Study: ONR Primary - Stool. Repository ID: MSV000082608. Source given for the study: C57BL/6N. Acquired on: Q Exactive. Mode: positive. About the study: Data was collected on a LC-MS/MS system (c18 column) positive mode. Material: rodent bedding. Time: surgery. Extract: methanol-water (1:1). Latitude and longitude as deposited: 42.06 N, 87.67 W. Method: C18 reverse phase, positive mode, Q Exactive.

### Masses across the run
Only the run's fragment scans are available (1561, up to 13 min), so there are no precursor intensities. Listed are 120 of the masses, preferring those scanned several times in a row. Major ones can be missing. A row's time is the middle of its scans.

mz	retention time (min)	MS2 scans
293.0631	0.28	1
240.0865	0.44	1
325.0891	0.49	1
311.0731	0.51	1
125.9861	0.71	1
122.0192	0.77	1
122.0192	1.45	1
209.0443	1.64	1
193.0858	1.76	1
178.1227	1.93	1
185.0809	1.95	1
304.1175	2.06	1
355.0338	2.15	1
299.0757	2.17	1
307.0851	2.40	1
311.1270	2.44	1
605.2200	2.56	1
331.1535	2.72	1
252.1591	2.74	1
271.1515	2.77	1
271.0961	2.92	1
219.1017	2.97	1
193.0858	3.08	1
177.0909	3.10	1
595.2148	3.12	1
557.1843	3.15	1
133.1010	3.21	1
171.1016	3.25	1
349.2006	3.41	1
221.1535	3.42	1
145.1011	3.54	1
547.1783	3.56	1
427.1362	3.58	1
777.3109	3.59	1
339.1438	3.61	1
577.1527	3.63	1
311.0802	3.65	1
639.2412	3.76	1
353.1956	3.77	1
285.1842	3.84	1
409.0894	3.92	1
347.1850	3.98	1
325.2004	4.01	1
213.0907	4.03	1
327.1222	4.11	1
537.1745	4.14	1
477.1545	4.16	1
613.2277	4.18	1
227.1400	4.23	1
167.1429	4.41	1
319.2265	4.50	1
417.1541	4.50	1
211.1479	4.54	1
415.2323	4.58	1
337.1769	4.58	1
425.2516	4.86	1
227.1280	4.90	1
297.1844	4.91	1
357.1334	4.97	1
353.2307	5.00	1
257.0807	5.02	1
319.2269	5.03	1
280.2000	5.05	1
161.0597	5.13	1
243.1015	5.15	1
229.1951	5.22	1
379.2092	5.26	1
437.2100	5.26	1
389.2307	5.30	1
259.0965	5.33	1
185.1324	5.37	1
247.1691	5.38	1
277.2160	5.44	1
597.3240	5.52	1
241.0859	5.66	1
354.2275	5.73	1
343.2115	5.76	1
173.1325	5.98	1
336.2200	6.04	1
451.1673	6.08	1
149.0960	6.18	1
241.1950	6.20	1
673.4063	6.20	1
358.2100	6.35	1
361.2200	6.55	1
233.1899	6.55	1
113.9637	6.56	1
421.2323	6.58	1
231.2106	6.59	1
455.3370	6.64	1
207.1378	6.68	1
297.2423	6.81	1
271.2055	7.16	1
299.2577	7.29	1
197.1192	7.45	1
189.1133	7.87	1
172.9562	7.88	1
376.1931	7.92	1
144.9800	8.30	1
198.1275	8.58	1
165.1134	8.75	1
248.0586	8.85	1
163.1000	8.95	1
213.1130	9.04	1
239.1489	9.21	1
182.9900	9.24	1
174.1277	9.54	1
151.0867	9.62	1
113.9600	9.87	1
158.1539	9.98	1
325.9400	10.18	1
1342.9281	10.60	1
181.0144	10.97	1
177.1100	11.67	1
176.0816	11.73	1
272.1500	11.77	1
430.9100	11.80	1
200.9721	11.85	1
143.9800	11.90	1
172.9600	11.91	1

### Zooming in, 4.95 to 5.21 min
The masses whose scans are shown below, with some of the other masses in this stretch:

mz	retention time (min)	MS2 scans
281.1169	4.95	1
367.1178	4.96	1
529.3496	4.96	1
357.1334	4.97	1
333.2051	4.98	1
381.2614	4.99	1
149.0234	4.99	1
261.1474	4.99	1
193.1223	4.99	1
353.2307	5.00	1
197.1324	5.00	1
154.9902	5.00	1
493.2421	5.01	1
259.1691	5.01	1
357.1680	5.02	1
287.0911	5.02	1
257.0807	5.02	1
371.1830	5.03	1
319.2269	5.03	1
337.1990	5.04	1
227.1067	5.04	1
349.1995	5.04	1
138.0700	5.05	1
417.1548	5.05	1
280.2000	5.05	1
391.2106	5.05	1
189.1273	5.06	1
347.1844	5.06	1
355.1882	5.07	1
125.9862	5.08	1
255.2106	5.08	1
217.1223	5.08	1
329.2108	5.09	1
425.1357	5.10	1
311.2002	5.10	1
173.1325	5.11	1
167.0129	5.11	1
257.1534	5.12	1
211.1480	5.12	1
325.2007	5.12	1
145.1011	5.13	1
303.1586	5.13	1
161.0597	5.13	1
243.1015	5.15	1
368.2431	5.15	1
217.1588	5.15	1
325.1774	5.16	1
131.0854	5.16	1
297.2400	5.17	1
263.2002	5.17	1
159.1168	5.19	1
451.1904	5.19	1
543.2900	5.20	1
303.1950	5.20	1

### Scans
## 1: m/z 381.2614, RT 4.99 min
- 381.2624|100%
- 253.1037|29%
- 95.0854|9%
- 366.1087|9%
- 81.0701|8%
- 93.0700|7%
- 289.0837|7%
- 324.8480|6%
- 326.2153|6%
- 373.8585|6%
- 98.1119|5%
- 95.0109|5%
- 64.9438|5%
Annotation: Small ions: 95.0854 C7H11+, 93.0700 C7H9+, 81.0701 C6H9+.

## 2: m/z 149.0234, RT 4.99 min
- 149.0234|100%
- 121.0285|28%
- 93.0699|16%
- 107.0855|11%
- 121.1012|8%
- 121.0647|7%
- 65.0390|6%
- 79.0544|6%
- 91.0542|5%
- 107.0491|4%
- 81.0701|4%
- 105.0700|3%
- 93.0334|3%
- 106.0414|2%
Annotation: Composition C8H5O3+; not identified further.

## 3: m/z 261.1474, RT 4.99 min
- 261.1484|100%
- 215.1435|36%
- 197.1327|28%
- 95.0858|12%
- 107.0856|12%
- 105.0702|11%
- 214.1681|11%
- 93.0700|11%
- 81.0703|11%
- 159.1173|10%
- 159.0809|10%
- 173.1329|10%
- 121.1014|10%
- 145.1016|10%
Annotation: Composition C16H21O3+; not identified further.
Peak assignments:
  m/z 261.1484 C16H21O3+ (precursor)
  m/z 215.1435 C15H19O+ (loss of CH2O2)
  m/z 197.1327 C15H17+ (loss of CH2O2 + H2O)
  m/z 173.1329 C13H17+ (loss of C3H4O3)
  m/z 159.1173 C12H15+ (loss of C4H6O3)
  m/z 159.0809 C11H11O+ (loss of C5H10O2)
  m/z 145.1016 C11H13+ (loss of C5H8O3)
  m/z 121.1014 C9H13+ (loss of C7H8O3)
  m/z 107.0856 C8H11+ (loss of C8H10O3)
  m/z 105.0702 C8H9+ (loss of C8H12O3)
  m/z 95.0858 C7H11+ (loss of C9H10O3)
  m/z 93.0700 C7H9+ (loss of C9H12O3)
  m/z 81.0703 C6H9+ (loss of C10H12O3)

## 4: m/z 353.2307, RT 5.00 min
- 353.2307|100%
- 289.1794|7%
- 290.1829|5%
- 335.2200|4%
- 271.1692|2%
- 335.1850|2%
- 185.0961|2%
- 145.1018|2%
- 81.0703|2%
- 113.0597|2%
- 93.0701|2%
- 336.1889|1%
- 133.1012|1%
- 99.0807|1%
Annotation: Tentative composition C18H34NaO5+. A better scan would help confirm this.

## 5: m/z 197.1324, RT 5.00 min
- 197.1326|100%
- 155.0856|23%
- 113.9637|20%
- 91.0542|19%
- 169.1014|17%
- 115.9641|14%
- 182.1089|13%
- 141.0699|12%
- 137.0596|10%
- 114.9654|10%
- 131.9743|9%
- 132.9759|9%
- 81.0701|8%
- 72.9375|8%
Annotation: Composition C15H17+; not identified further. Possibly formed in the source.
Peak assignments:
  m/z 197.1326 C15H17+ (precursor)
  m/z 182.1089 C14H14+•
  m/z 169.1014 C13H13+ (loss of C2H4)
  m/z 155.0856 C12H11+ (loss of C3H6)
  m/z 141.0699 C11H9+ (loss of C4H8)
  m/z 91.0542 C7H7+ (loss of C8H10)
  m/z 81.0701 C6H9+ (loss of C9H8)

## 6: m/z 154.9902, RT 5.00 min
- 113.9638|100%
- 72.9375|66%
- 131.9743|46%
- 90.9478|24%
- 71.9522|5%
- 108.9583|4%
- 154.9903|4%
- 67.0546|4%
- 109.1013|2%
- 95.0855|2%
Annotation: Likely inorganic or metal-containing ion.

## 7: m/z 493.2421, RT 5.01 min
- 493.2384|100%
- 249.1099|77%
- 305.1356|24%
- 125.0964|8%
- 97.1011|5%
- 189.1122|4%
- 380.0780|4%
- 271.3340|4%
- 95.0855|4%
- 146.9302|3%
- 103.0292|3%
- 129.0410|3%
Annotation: Ion C24H38NaO9+, likely [M+Na]+ of C24H38O9; structure open.
Peak assignments:
  m/z 493.2384 C24H38NaO9+ (precursor)
  m/z 305.1356 C15H22NaO5+ (loss of C9H16O4)
  m/z 249.1099 C12H18NaO4+
  m/z 189.1122 C9H17O4+
  m/z 125.0964 C8H13O+
  m/z 97.1011 C7H13+
  m/z 95.0855 C7H11+

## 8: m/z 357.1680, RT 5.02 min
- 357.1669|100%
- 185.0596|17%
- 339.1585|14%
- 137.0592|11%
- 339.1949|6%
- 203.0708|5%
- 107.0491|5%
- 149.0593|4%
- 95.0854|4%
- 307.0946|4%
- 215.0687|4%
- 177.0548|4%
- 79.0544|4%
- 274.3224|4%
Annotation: Neutral losses: H2O to 339.1585. Small ions: 107.0491 C7H7O+, 95.0854 C7H11+, 79.0544 C6H7+.

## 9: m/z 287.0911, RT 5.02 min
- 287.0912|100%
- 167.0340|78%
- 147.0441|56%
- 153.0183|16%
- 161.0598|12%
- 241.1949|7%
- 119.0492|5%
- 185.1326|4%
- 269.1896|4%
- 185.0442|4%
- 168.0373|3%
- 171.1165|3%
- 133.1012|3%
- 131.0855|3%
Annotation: C16H14O5, [M+H]+: Sakuranetin or an isomer (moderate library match). COc1cc(O)c2c(c1)OC(c1ccc(O)cc1)CC2=O.
Peak assignments:
  m/z 287.0912 C16H15O5+ (precursor)
  m/z 167.0340 C8H7O4+ (loss of C8H8O)
  m/z 147.0441 C9H7O2+ (loss of C7H8O3)
  m/z 119.0492 C8H7O+ (loss of C8H8O4)

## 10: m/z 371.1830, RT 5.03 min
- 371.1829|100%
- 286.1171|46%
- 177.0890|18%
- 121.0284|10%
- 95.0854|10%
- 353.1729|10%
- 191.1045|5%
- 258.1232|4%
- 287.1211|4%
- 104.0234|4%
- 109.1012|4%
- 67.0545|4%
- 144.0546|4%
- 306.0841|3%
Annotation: Tentative composition C20H28NaO5+.
Peak assignments:
  m/z 371.1829 C20H28NaO5+ (precursor)
  m/z 353.1729 C20H26NaO4+ (loss of H2O)
  m/z 286.1171 C15H19NaO4+•
  m/z 191.1045 C10H16NaO2+ (loss of C10H12O3)
  m/z 177.0890 C9H14NaO2+ (loss of C11H14O3)
  m/z 121.0284 C7H5O2+
  m/z 109.1012 C8H13+
  m/z 95.0854 C7H11+
  m/z 67.0545 C5H7+

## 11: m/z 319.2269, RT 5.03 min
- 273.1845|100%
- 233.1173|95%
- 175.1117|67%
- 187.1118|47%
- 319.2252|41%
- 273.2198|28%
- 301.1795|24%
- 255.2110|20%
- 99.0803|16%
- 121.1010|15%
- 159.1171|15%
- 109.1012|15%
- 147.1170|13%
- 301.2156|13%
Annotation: Composition C20H31O3+; not identified further.
Peak assignments:
  m/z 319.2252 C20H31O3+ (precursor)
  m/z 301.2156 C20H29O2+ (loss of H2O)
  m/z 273.1845 C18H25O2+ (loss of C2H6O)
  m/z 255.2110 C19H27+ (loss of CH2O2 + H2O)
  m/z 233.1173 C14H17O3+ (loss of C6H14)
  m/z 187.1118 C13H15O+ (loss of C7H16O2)
  m/z 175.1117 C12H15O+ (loss of C8H16O2)
  m/z 159.1171 C12H15+ (loss of C8H16O3)
  m/z 147.1170 C11H15+ (loss of C9H16O3)
  m/z 121.1010 C9H13+ (loss of C11H18O3)
  m/z 109.1012 C8H13+
  m/z 99.0803 C6H11O+

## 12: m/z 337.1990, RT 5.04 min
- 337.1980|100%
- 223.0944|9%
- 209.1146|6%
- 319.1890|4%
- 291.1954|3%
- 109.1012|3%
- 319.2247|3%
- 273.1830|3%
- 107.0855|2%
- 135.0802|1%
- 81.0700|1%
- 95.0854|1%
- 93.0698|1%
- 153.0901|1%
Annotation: Neutral losses: H2O to 319.1890, CH2O2 + H2O to 273.1830. Small ions: 135.0802 C9H11O+, 109.1012 C8H13+, 107.0855 C8H11+, 95.0854 C7H11+, 93.0698 C7H9+, 81.0700 C6H9+. Tentative formulas, best first: C17H30NaO5+, score 0.21.

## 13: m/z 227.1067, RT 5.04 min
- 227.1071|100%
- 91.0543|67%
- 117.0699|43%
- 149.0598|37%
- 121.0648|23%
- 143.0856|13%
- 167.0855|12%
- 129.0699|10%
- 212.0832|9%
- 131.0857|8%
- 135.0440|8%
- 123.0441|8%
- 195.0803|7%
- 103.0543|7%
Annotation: Tentatively Pinosylvin methyl ether, COc1cc(O)cc(C=Cc2ccccc2)c1 (C15H14O2, [M+H]+).
Peak assignments:
  m/z 227.1071 C15H15O2+ (precursor)
  m/z 212.0832 C14H12O2+•
  m/z 195.0803 C14H11O+ (loss of CH4O)
  m/z 167.0855 C13H11+ (loss of C2H4O2)
  m/z 149.0598 C9H9O2+ (loss of C6H6)
  m/z 143.0856 C11H11+ (loss of C4H4O2)
  m/z 135.0440 C8H7O2+ (loss of C7H8)
  m/z 131.0857 C10H11+ (loss of C5H4O2)
  m/z 129.0699 C10H9+ (loss of C5H6O2)
  m/z 123.0441 C7H7O2+ (loss of C8H8)
  m/z 121.0648 C8H9O+ (loss of C7H6O)
  m/z 117.0699 C9H9+ (loss of C6H6O2)
  m/z 103.0543 C8H7+ (loss of C7H8O2)
  m/z 91.0543 C7H7+ (loss of C8H8O2)
Structure candidates for C15H14O2 [M+H]+, most likely first:
  Pinosylvin methyl ether, COc1cc(O)cc(C=Cc2ccccc2)c1 (0.63)
  C=C1C(OC)=CC(=O)C1C=Cc1ccccc1 (0.04)
  5-methoxy-2-[(E)-2-phenylethenyl]phenol, COc1ccc(C=Cc2ccccc2)c(O)c1 (0.03)
  something else (0.30)

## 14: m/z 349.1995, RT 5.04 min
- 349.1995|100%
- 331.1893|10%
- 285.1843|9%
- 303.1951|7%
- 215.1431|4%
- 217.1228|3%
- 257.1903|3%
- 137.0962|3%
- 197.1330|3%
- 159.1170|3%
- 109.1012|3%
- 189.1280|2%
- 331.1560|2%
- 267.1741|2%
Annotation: Neutral losses: H2O to 331.1893, CH2O2 to 303.1951, CH2O2 + H2O to 285.1843. Small ions: 159.1170 C12H15+, 137.0962 C9H13O+, 109.1012 C8H13+.

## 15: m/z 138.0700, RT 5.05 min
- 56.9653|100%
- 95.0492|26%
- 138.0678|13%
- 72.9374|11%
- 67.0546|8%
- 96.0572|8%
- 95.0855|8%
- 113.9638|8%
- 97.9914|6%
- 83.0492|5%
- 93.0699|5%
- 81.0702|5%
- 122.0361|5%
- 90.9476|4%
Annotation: Unknown.

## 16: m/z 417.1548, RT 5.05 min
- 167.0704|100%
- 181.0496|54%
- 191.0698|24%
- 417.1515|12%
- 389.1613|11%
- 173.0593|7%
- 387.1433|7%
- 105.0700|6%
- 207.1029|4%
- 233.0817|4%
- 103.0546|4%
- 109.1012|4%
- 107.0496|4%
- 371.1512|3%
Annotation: Tentatively Ciwujiatone, COc1cc(C(=O)C2COC(c3cc(OC)c(O)c(OC)c3)C2CO)cc(OC)c1O or a related isomer (C22H26O9, [M+H-H2O]+).
Peak assignments:
  m/z 417.1515 C22H25O8+ (precursor)
  m/z 387.1433 C21H23O7+ (loss of CH2O)
  m/z 191.0698 C11H11O3+
  m/z 181.0496 C9H9O4+
  m/z 173.0593 C11H9O2+
  m/z 167.0704 C9H11O3+
  m/z 105.0700 C8H9+
Structure candidates for C22H26O9 [M+H-H2O]+, most likely first:
  Ciwujiatone, COc1cc(C(=O)C2COC(c3cc(OC)c(O)c(OC)c3)C2CO)cc(OC)c1O (0.35)
  COc1cc(C2OCC3C2COC3(O)c2cc(OC)c(O)c(OC)c2)cc(OC)c1O (in silico) (0.03)
  something else (0.62)

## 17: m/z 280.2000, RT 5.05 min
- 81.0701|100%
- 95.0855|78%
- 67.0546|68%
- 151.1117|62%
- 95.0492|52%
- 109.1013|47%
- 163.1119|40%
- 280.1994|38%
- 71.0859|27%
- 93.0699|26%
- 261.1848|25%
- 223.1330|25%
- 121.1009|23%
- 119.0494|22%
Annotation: Small ions: 151.1117 C10H15O+, 121.1009 C9H13+, 109.1013 C8H13+, 95.0855 C7H11+, 95.0492 C6H7O+, 81.0701 C6H9+, 71.0859 C5H11+, 67.0546 C5H7+.

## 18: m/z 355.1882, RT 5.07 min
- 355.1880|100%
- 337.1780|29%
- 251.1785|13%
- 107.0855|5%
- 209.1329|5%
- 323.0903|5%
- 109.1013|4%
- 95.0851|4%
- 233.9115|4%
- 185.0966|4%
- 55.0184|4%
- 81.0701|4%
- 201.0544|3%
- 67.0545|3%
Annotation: Tentative composition C20H28NaO4+.
Peak assignments:
  m/z 355.1880 C20H28NaO4+ (precursor)
  m/z 337.1780 C20H26NaO3+ (loss of H2O)
  m/z 251.1785 C19H23+
  m/z 209.1329 C16H17+
  m/z 201.0544 C12H9O3+
  m/z 185.0966 C13H13O+ (loss of C7H15NaO3)
  m/z 109.1013 C8H13+
  m/z 107.0855 C8H11+
  m/z 95.0851 C7H11+
  m/z 81.0701 C6H9+
  m/z 67.0545 C5H7+
  m/z 55.0184 C3H3O+

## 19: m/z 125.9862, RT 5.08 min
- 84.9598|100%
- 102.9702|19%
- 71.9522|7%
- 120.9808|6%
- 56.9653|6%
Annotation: Reads as calcium adduct ion (CaC3H4NO2+).

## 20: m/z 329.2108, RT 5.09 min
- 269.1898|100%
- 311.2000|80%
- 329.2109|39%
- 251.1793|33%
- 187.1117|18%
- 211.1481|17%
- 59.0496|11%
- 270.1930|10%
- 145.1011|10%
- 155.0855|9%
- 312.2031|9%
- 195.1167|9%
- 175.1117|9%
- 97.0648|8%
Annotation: Level 3: related to the [M+H-H2O]+ ion of 9-hydroxy-7-(2-hydroxypropan-2-yl)-1,4a-dimethyl-2,3,4,9,10,10a-hexahydrophenanthrene-1-carboxylic acid, CC(C)(O)c1ccc2c(c1)C(O)CC1C(C)(C(=O)O)CCCC21C, with +CH2 (+14.0157 Da). Ion formula C21H29O3+. Likely change: one more CH2 (methylated form or homolog). The scaffold is a hypothesis.
Peak assignments:
  m/z 329.2109 C21H29O3+ (precursor)
  m/z 311.2000 C21H27O2+ (loss of H2O)
  m/z 269.1898 C19H25O+ (loss of C2H4O2)
  m/z 251.1793 C19H23+ (loss of C2H6O3)
  m/z 211.1481 C16H19+ (loss of C5H10O3)
  m/z 195.1167 C15H15+ (loss of C6H14O3)
  m/z 175.1117 C12H15O+ (loss of C9H14O2)
  m/z 155.0855 C12H11+ (loss of C9H18O3)
  m/z 145.1011 C11H13+ (loss of C10H16O3)
  m/z 59.0496 C3H7O+

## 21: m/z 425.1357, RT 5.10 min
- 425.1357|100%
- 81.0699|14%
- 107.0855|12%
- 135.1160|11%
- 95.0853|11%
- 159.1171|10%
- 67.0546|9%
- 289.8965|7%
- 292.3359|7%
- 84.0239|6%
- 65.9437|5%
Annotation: Ion C22H26KO6+, likely [M+K]+ of C22H26O6; structure open. This ion alone may not settle the call.
Peak assignments:
  m/z 425.1357 C22H26KO6+ (precursor)
  m/z 159.1171 C12H15+
  m/z 135.1160 C10H15+
  m/z 107.0855 C8H11+
  m/z 95.0853 C7H11+
  m/z 81.0699 C6H9+
  m/z 67.0546 C5H7+

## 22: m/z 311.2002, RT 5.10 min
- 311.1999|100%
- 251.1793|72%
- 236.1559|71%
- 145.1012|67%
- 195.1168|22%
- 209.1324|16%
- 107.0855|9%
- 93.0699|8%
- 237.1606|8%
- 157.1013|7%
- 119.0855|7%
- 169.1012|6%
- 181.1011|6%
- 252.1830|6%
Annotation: Composition C21H27O2+; not identified further.
Peak assignments:
  m/z 311.1999 C21H27O2+ (precursor)
  m/z 251.1793 C19H23+ (loss of C2H4O2)
  m/z 236.1559 C18H20+•
  m/z 209.1324 C16H17+ (loss of C5H10O2)
  m/z 195.1168 C15H15+ (loss of C6H12O2)
  m/z 181.1011 C14H13+ (loss of C7H14O2)
  m/z 169.1012 C13H13+ (loss of C8H14O2)
  m/z 157.1013 C12H13+ (loss of C9H14O2)
  m/z 145.1012 C11H13+ (loss of C10H14O2)
  m/z 119.0855 C9H11+ (loss of C12H16O2)
  m/z 107.0855 C8H11+
  m/z 93.0699 C7H9+

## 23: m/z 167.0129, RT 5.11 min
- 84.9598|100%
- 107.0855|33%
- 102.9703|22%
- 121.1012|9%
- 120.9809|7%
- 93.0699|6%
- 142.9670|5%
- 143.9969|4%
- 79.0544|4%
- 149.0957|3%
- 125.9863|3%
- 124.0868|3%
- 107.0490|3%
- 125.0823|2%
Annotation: Reads as calcium adduct ion (CaC5H7N2O2+). A better scan would help confirm this.

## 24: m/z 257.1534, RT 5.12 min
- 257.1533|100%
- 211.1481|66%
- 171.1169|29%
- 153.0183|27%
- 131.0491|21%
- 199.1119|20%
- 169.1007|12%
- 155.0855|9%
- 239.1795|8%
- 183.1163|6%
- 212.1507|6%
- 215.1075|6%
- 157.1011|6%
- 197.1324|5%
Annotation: Composition C17H21O2+; not identified further.
Peak assignments:
  m/z 257.1533 C17H21O2+ (precursor)
  m/z 215.1075 C14H15O2+ (loss of C3H6)
  m/z 211.1481 C16H19+ (loss of CH2O2)
  m/z 199.1119 C14H15O+ (loss of C3H6O)
  m/z 197.1324 C15H17+ (loss of C2H4O2)
  m/z 183.1163 C14H15+ (loss of C3H6O2)
  m/z 171.1169 C13H15+ (loss of C4H6O2)
  m/z 169.1007 C13H13+ (loss of C4H8O2)
  m/z 157.1011 C12H13+ (loss of C5H8O2)
  m/z 155.0855 C12H11+ (loss of C5H10O2)
  m/z 131.0491 C9H7O+ (loss of C8H14O)

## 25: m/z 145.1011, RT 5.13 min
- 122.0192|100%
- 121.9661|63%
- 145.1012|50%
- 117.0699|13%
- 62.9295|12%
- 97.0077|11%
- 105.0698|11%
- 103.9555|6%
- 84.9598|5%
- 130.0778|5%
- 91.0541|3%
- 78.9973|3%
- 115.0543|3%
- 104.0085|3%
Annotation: Composition C11H13+; not identified further. A better scan would help confirm this. Some main peaks are unassigned, so the spectrum may be mixed.

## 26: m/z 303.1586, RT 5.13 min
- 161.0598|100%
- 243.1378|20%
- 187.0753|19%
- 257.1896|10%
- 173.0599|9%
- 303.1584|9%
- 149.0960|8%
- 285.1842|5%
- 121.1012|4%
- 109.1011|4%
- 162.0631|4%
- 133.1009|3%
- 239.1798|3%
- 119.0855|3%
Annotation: Ion C18H23O4+, likely [M+H]+ of C18H22O4; structure open.
Peak assignments:
  m/z 303.1584 C18H23O4+ (precursor)
  m/z 243.1378 C16H19O2+ (loss of C2H4O2)
  m/z 187.0753 C12H11O2+ (loss of C6H12O2)
  m/z 173.0599 C11H9O2+ (loss of C7H14O2)
  m/z 161.0598 C10H9O2+ (loss of C8H14O2)
  m/z 149.0960 C10H13O+ (loss of C8H10O3)
  m/z 121.1012 C9H13+ (loss of C9H10O4)
  m/z 109.1011 C8H13+ (loss of C10H10O4)
Structure candidates for C18H22O4 [M+H]+, most likely first:
  COC(=O)C1(C)CCCC2(C)c3ccc(O)cc3C(=O)CC12 (0.10)
  COC(=O)C1(C)CCCC2(C)c3cc(O)c(O)cc3C=CC12 (0.08)
  COC(=O)C1(C)CCCC2(C)c3cc(O)ccc3C(=O)CC12 (in silico) (0.03)
  something else (0.79)

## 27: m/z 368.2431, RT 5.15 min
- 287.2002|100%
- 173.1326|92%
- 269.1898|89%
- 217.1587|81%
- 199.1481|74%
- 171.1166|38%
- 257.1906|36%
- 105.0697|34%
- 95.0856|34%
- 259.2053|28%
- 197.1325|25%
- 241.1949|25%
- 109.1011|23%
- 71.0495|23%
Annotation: Ion C20H34NO5+, likely [M+NH4]+ of C20H30O5; structure open.
Peak assignments:
  m/z 287.2002 C19H27O2+
  m/z 269.1898 C19H25O+
  m/z 259.2053 C18H27O+ (loss of C2H7NO4)
  m/z 257.1906 C18H25O+
  m/z 241.1949 C18H25+
  m/z 217.1587 C15H21O+ (loss of C5H13NO4)
  m/z 199.1481 C15H19+
  m/z 197.1325 C15H17+
  m/z 173.1326 C13H17+ (loss of C7H17NO5)
  m/z 171.1166 C13H15+
  m/z 109.1011 C8H13+
  m/z 105.0697 C8H9+
  m/z 95.0856 C7H11+
  m/z 71.0495 C4H7O+

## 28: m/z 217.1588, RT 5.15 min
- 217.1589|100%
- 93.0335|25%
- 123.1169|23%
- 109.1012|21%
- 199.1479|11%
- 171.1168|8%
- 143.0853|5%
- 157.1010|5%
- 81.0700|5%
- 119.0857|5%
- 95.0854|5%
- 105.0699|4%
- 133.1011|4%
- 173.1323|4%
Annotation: Composition C15H21O+; not identified further.
Peak assignments:
  m/z 217.1589 C15H21O+ (precursor)
  m/z 199.1479 C15H19+ (loss of H2O)
  m/z 173.1323 C13H17+ (loss of C2H4O)
  m/z 171.1168 C13H15+ (loss of C2H6O)
  m/z 157.1010 C12H13+ (loss of C3H8O)
  m/z 143.0853 C11H11+ (loss of C4H10O)
  m/z 133.1011 C10H13+ (loss of C5H8O)
  m/z 123.1169 C9H15+ (loss of C6H6O)
  m/z 119.0857 C9H11+ (loss of C6H10O)
  m/z 109.1012 C8H13+ (loss of C7H8O)
  m/z 105.0699 C8H9+ (loss of C7H12O)
  m/z 95.0854 C7H11+ (loss of C8H10O)
  m/z 93.0335 C6H5O+ (loss of C9H16)
  m/z 81.0700 C6H9+ (loss of C9H12O)

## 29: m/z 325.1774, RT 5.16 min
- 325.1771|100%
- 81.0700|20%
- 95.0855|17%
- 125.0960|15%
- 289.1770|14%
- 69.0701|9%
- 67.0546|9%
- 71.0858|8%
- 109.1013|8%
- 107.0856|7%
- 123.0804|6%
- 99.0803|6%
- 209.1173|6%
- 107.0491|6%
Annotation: Tentative composition C19H26NaO3+.
Peak assignments:
  m/z 325.1771 C19H26NaO3+ (precursor)
  m/z 209.1173 C12H17O3+ (loss of C7H9Na)
  m/z 125.0960 C8H13O+
  m/z 123.0804 C8H11O+
  m/z 109.1013 C8H13+
  m/z 107.0856 C8H11+
  m/z 107.0491 C7H7O+
  m/z 99.0803 C6H11O+
  m/z 95.0855 C7H11+
  m/z 81.0700 C6H9+
  m/z 71.0858 C5H11+
  m/z 69.0701 C5H9+
  m/z 67.0546 C5H7+
Structure candidates for C19H26O3 [M+Na]+, most likely first:
  formestane, CC12CCC3C(CCC4=C(O)C(=O)CCC43C)C1CCC2=O (0.36)
  something else (0.64)

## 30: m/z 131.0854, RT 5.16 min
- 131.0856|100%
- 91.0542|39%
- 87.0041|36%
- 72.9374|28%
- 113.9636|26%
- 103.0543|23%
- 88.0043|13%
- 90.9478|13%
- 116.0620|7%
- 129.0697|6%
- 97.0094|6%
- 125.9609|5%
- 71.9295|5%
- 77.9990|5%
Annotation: Tentative composition C10H11+.

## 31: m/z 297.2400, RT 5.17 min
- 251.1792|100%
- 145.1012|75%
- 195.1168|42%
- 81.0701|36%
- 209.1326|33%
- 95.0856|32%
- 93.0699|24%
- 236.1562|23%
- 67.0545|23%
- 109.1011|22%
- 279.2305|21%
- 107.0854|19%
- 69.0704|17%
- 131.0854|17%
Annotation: Likely inorganic or metal-containing ion. A better scan would help confirm this.

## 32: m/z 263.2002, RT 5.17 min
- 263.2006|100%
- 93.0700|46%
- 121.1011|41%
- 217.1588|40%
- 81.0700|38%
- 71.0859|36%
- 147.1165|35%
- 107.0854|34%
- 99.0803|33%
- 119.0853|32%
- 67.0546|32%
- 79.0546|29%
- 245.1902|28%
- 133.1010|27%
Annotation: Tentatively the lipid FA 17:3;O (C17H28O3, [M+H-H2O]+).
Peak assignments:
  m/z 263.2006 C17H27O2+ (precursor)
  m/z 245.1902 C17H25O+ (loss of H2O)
  m/z 217.1588 C15H21O+ (loss of C2H6O)
  m/z 147.1165 C11H15+ (loss of C6H12O2)
  m/z 133.1010 C10H13+ (loss of C7H14O2)
  m/z 121.1011 C9H13+ (loss of C8H14O2)
  m/z 119.0853 C9H11+ (loss of C8H16O2)
  m/z 107.0854 C8H11+ (loss of C9H16O2)
  m/z 99.0803 C6H11O+ (loss of C11H16O)
  m/z 93.0700 C7H9+ (loss of C10H18O2)
  m/z 81.0700 C6H9+ (loss of C11H18O2)
  m/z 79.0546 C6H7+ (loss of C11H20O2)
  m/z 71.0859 C5H11+ (loss of C12H16O2)
  m/z 67.0546 C5H7+ (loss of C12H20O2)

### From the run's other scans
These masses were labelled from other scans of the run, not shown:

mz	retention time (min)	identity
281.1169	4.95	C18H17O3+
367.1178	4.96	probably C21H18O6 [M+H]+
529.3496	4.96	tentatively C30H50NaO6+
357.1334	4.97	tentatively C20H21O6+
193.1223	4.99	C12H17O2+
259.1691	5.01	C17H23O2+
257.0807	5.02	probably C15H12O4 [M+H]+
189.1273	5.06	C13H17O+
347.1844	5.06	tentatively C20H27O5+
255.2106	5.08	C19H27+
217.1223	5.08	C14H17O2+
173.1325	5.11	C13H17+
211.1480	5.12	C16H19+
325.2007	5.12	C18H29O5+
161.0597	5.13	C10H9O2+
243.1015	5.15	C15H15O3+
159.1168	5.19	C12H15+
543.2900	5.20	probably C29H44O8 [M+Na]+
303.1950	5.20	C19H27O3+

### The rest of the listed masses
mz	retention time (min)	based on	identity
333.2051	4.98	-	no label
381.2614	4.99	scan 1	no label
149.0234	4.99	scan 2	probably C8H5O3+
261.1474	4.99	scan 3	C16H21O3+
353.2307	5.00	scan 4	tentatively C18H34NaO5+
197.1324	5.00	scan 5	probably C15H17+
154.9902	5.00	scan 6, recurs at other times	probably an inorganic or metal-containing ion (perhaps background, or a peak's tail)
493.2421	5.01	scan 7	probably C24H38O9 [M+Na]+
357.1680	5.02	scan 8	no label
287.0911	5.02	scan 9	tentatively Sakuranetin or an isomer, C16H14O5 [M+H]+
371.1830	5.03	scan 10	tentatively C20H28NaO5+
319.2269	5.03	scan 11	C20H31O3+
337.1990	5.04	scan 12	no label
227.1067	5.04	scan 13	tentatively Pinosylvin methyl ether, C15H14O2 [M+H]+
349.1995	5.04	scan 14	no label
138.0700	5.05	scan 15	no label
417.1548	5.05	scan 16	tentatively Ciwujiatone or an isomer, C22H26O9 [M+H-H2O]+
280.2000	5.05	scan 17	no label
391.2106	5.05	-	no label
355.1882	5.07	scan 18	tentatively C20H28NaO4+
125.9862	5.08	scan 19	probably a calcium adduct ion
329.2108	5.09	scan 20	C21H29O3+
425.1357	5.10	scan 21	probably C22H26O6 [M+K]+
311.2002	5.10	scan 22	C21H27O2+
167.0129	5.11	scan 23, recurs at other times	probably a calcium adduct ion (perhaps background, or a peak's tail)
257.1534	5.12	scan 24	C17H21O2+
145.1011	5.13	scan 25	probably C11H13+ (the spectrum may be mixed)
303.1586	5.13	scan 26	probably C18H22O4 [M+H]+
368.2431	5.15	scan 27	probably C20H30O5 [M+NH4]+
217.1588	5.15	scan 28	C15H21O+
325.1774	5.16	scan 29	tentatively C19H26NaO3+
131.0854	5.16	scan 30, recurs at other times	tentatively C10H11+ (perhaps background, or a peak's tail)
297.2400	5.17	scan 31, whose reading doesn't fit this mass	no label
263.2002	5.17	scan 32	tentatively FA 17:3;O, C17H28O3 [M+H-H2O]+
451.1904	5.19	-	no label